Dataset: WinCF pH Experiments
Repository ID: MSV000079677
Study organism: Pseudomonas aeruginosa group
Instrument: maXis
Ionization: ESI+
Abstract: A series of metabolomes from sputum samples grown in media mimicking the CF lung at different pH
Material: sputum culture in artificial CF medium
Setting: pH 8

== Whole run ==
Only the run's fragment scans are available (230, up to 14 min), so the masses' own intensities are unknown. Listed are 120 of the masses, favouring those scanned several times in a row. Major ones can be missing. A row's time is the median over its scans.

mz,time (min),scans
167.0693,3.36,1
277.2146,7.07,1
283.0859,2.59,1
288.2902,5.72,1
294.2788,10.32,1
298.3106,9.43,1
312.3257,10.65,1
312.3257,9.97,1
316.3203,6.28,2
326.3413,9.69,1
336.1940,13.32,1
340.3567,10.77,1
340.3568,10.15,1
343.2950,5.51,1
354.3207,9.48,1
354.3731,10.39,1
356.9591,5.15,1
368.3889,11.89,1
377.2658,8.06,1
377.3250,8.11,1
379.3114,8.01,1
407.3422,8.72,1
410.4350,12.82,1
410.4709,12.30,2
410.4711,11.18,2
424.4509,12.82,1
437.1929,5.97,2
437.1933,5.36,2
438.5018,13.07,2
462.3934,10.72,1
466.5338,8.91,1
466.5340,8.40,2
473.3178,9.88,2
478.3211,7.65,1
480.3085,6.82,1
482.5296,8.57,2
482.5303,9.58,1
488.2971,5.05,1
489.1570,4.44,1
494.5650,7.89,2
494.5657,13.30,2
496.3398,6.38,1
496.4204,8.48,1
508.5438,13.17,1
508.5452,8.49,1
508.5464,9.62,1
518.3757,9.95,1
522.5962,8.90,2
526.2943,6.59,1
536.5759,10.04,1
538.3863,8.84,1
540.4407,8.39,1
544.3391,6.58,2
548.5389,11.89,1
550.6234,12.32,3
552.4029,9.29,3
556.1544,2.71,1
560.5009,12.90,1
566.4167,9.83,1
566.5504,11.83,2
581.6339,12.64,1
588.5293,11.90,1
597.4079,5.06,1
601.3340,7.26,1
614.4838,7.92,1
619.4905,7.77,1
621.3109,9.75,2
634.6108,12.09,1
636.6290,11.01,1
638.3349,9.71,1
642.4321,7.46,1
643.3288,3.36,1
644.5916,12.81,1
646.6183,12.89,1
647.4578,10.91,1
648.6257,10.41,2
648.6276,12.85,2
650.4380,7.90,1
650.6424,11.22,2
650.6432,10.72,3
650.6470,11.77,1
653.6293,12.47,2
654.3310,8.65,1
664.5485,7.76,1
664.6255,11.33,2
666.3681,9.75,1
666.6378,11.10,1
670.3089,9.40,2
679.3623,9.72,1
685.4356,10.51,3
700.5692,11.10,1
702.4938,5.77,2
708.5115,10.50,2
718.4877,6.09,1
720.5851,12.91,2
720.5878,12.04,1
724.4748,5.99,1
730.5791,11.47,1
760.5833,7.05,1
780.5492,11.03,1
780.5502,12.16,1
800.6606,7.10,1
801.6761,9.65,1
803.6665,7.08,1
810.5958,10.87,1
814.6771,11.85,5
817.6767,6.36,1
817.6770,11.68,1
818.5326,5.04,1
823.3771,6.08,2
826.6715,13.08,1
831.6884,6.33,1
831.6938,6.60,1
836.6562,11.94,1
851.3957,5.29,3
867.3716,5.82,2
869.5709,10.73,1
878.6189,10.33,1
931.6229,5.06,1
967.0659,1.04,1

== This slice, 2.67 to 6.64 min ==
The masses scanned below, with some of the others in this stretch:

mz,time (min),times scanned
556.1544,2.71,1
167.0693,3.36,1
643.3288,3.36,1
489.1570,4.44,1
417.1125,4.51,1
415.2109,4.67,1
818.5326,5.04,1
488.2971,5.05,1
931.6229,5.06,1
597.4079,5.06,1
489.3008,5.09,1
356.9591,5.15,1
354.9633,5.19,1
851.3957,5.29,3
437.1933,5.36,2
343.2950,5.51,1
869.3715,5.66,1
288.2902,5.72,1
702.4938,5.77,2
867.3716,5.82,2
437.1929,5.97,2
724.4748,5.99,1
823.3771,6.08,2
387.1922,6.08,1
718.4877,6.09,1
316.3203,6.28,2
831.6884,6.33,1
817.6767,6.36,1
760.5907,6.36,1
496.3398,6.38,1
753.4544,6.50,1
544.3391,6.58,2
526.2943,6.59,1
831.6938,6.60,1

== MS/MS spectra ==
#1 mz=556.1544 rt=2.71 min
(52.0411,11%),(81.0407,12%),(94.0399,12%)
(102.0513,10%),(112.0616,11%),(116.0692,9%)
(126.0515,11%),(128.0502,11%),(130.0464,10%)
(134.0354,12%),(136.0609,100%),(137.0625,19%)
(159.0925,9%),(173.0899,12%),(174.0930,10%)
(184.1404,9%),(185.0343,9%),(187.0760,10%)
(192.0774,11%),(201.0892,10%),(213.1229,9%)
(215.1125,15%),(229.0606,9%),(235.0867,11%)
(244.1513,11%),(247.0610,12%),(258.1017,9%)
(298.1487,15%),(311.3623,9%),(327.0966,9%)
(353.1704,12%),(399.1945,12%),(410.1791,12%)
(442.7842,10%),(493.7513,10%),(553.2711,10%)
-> Ion formula probably C20H27N7O10P+. A better scan would help confirm this.
Chance of each structure for C20H26N7O10P [M+H]+:
Cc1cn(C2CC(OP(=O)(O)OCC3OC(n4cnc5c(N)ncnc54)CC3O)C(CO)O2)c(=O)[nH]c1=O (21%)
Cc1cn(C2CC(O)C(COP(=O)(O)OC3CC(n4cnc5c(N)ncnc54)OC3CO)O2)c(=O)[nH]c1=O (3%)
Cc1cn(C2CC(O)C(COP(=O)(O)OC3CC(n4cnc5cnc(N)nc54)OC3CO)O2)c(=O)[nH]c1=O (3%)
none of these (73%)
Peak formulas, by exact mass:
m/z 94.0399 C4H4N3+
m/z 128.0502 C9H6N+
m/z 187.0760 C12H11O2+
m/z 244.1513 C8H18N7O2+
m/z 258.1017 C17H12N3+
m/z 410.1791 C16H24N7O6+

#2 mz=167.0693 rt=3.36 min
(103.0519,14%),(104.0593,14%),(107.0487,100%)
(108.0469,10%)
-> Likely formula C9H10O3 ([M+H]+, ion C9H11O3+).
Chance of each structure for C9H10O3 [M+H]+:
3-(4-hydroxyphenyl)propionic acid, O=C(O)CCc1ccc(O)cc1 (20%)
none of these (80%)
Peak formulas, by exact mass:
m/z 107.0487 C7H7O+ loss of C2H4O2

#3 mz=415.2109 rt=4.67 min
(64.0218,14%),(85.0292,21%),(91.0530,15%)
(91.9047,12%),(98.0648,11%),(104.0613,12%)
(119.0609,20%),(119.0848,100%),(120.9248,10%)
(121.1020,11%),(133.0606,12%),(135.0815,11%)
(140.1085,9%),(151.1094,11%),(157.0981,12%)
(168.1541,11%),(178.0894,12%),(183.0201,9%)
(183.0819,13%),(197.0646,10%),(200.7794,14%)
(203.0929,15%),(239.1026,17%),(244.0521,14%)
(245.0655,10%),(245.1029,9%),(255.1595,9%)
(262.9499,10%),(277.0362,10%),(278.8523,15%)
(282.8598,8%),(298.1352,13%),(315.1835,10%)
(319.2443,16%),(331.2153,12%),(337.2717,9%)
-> Ion formula probably C24H31O6+. A better scan would help confirm this. Much of the strong signal is not assigned to this ion.

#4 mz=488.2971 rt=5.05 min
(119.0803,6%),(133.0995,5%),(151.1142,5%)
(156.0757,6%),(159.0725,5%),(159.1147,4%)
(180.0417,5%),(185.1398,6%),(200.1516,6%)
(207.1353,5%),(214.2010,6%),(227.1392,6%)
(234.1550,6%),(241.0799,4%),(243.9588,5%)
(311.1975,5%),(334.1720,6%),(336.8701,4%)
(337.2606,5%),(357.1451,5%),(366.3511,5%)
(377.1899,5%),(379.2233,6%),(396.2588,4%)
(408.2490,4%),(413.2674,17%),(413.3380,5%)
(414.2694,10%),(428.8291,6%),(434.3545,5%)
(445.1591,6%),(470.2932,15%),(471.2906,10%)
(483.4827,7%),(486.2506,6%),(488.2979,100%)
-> Composition C26H43NNaO6+; not identified further. A better scan would help confirm this.

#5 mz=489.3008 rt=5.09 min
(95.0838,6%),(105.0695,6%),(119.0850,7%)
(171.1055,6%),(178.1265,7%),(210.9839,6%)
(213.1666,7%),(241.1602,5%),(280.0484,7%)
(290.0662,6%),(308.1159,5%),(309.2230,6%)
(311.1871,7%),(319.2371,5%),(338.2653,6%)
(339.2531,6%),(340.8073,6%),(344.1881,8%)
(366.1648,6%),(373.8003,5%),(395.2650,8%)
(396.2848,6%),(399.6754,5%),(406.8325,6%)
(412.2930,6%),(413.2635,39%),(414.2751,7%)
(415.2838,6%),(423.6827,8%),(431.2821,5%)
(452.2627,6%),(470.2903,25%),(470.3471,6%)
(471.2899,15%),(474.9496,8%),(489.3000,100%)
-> Ion formula probably C27H46NaO4S+.

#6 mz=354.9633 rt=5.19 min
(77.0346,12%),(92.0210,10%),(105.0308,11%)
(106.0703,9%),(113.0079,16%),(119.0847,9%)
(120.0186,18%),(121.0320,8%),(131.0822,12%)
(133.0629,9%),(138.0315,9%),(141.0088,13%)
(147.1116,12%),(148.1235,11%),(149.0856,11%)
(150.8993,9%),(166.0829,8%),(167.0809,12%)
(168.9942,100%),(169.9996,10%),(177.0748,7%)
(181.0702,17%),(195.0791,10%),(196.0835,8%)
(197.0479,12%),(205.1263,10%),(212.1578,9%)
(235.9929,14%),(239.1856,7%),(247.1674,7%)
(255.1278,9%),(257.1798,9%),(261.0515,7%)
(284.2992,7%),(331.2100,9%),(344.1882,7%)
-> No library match. No confident formula. Small ions: 147.1116 C6H15N2O2+, 119.0847 C9H11+.

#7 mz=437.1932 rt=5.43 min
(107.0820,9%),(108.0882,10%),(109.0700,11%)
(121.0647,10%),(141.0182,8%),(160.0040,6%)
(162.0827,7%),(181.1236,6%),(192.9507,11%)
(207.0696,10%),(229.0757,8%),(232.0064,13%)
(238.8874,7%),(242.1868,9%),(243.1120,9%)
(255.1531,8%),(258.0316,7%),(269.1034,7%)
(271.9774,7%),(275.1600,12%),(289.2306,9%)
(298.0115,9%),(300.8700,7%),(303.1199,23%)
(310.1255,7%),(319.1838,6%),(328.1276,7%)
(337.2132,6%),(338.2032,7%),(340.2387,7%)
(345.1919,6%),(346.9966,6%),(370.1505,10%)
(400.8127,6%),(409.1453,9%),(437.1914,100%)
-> Ion formula probably C24H30NaO6+. A better scan would help confirm this.

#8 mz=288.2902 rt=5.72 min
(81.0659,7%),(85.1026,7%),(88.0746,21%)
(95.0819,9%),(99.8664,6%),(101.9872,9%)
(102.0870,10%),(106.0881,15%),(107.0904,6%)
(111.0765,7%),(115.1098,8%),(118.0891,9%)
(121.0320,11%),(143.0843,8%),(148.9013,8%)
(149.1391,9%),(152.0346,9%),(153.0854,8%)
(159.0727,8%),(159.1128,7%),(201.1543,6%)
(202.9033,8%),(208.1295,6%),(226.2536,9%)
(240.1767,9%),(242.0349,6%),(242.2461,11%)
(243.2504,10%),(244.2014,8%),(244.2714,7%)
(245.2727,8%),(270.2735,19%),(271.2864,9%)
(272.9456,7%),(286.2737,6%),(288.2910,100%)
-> Ion formula probably C17H38NO2+.

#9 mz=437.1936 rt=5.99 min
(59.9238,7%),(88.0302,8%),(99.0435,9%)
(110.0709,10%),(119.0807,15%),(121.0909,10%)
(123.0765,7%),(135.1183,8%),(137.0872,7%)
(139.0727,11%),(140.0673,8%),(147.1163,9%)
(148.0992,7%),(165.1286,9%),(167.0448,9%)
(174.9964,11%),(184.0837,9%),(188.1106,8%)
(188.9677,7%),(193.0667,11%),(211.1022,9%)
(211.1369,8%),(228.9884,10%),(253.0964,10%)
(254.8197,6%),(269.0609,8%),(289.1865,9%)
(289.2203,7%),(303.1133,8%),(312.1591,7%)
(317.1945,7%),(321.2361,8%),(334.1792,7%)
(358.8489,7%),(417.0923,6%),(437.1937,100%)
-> Ion formula probably C24H30NaO6+. A better scan would help confirm this.

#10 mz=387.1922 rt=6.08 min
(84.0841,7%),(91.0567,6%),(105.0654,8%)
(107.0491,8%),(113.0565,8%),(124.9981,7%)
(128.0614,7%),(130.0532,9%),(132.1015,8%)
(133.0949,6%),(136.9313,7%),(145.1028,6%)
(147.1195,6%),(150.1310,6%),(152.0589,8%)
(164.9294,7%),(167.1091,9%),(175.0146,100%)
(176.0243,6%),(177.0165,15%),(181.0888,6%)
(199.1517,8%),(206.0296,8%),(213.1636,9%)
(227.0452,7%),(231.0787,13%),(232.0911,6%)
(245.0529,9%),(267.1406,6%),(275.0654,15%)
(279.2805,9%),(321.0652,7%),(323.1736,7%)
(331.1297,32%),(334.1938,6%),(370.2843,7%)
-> Ion formula probably C21H27N2O5+.
Chance of each structure for C21H26N2O5 [M+H]+:
COc1cc(C(=O)N(CCCC(=O)O)C(=O)C(C)C(C)C)c2ccccc2n1 (21%)
none of these (79%)
Peak formulas, by exact mass:
m/z 105.0654 C3H9N2O2+
m/z 107.0491 C7H7O+
m/z 124.9981 C4HN2O3+
m/z 132.1015 C6H14NO2+
m/z 213.1636 C16H21+
m/z 227.0452 C12H7N2O3+
m/z 275.0654 C13H11N2O5+
m/z 323.1736 C20H23N2O2+ loss of CH2O2 + H2O
m/z 331.1297 C17H19N2O5+ loss of C4H8

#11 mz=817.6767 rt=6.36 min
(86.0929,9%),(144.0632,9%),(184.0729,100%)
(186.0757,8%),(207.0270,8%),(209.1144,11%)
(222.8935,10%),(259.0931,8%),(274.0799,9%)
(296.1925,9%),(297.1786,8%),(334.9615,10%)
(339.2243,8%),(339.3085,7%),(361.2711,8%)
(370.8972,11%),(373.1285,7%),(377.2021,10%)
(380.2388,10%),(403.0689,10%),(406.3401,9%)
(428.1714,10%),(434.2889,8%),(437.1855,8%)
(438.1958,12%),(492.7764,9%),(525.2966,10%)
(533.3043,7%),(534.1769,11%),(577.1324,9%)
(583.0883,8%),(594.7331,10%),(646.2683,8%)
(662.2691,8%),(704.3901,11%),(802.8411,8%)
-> A weak lead: PC O-38:2, C46H90NO7P, [M+NH4]+.

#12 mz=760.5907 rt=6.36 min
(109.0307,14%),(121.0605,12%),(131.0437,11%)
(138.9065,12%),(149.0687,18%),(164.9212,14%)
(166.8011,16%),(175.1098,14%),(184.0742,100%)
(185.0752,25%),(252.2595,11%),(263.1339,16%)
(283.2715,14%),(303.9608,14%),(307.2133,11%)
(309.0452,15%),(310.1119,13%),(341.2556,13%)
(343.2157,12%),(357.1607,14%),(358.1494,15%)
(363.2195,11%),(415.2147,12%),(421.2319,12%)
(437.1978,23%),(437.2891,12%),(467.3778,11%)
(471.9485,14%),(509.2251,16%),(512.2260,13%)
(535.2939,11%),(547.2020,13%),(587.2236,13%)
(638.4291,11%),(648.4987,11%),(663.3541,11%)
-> Composition C42H83NO8P+; not identified further. A better scan would help confirm this.

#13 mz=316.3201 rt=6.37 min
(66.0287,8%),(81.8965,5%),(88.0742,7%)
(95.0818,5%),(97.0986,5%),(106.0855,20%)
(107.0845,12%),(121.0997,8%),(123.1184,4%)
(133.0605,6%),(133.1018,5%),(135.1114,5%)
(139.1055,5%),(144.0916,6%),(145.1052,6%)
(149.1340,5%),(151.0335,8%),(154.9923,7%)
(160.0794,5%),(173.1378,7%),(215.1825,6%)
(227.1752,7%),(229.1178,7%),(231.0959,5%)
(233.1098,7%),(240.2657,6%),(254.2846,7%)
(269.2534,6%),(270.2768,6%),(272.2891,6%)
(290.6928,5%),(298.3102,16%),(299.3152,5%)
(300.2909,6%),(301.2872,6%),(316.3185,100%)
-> Ion formula probably C19H42NO2+.

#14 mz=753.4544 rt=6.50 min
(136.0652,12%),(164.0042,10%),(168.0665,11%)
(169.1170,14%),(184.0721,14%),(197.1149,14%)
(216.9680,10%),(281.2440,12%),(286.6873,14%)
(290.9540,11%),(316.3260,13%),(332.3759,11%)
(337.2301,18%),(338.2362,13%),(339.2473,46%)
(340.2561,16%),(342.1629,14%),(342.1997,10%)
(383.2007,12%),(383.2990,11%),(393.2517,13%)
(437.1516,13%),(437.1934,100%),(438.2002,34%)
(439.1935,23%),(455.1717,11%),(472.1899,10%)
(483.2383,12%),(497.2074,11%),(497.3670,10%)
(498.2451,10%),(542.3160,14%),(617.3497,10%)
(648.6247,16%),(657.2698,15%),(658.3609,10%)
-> Ion formula probably C42H66NaO10+.

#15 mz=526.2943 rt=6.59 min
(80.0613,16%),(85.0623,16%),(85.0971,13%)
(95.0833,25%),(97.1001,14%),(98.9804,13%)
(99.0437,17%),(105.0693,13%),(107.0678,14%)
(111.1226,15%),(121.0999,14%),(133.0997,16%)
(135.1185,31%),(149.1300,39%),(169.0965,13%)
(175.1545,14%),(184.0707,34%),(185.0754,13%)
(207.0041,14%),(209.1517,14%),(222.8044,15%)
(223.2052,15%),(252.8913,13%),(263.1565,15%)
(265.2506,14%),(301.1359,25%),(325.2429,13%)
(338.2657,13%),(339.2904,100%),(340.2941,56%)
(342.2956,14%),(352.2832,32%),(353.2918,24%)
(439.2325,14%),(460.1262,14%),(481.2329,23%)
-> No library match. No confident formula. Small ions: 105.0693 C8H9+, 97.1001 C7H13+.

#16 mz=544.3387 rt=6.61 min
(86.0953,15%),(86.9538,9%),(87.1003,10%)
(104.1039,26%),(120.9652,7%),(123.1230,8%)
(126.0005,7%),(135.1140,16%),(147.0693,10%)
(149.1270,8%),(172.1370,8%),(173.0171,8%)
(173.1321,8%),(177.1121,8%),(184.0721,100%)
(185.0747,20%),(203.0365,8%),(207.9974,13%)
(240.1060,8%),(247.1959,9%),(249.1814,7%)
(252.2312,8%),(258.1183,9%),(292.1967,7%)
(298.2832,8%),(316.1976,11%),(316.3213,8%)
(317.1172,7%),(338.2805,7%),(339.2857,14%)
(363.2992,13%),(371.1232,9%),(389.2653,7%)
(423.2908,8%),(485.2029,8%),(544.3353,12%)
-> Likely formula C28H50NO7P ([M+H]+, ion C28H51NO7P+).

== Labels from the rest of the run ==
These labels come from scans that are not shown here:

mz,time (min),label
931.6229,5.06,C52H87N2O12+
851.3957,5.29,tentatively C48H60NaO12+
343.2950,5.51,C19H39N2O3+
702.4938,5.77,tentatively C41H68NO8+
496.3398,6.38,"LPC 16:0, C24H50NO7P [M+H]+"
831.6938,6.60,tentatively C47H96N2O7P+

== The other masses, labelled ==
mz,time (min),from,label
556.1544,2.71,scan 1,tentatively C20H27N7O10P+
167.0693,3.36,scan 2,probably C9H10O3 [M+H]+
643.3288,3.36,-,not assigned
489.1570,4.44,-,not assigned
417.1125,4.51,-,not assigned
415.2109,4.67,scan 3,tentatively C24H31O6+ (the spectrum may be mixed)
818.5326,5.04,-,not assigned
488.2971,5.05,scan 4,probably C26H43NNaO6+
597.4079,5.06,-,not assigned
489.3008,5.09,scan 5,tentatively C27H46NaO4S+
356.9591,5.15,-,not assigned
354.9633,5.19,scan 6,not assigned
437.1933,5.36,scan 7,tentatively C24H30NaO6+
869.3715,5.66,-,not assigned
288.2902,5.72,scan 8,tentatively C17H38NO2+
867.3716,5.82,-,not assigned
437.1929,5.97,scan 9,tentatively C24H30NaO6+
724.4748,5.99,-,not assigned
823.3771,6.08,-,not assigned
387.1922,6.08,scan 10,tentatively C21H27N2O5+
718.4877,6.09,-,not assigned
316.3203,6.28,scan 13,tentatively C19H42NO2+
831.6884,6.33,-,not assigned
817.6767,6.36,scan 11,"tentatively PC O-38:2, C46H90NO7P [M+NH4]+"
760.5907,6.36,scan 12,probably C42H83NO8P+
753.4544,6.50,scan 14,tentatively C42H66NaO10+
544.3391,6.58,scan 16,probably C28H50NO7P [M+H]+
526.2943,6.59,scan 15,not assigned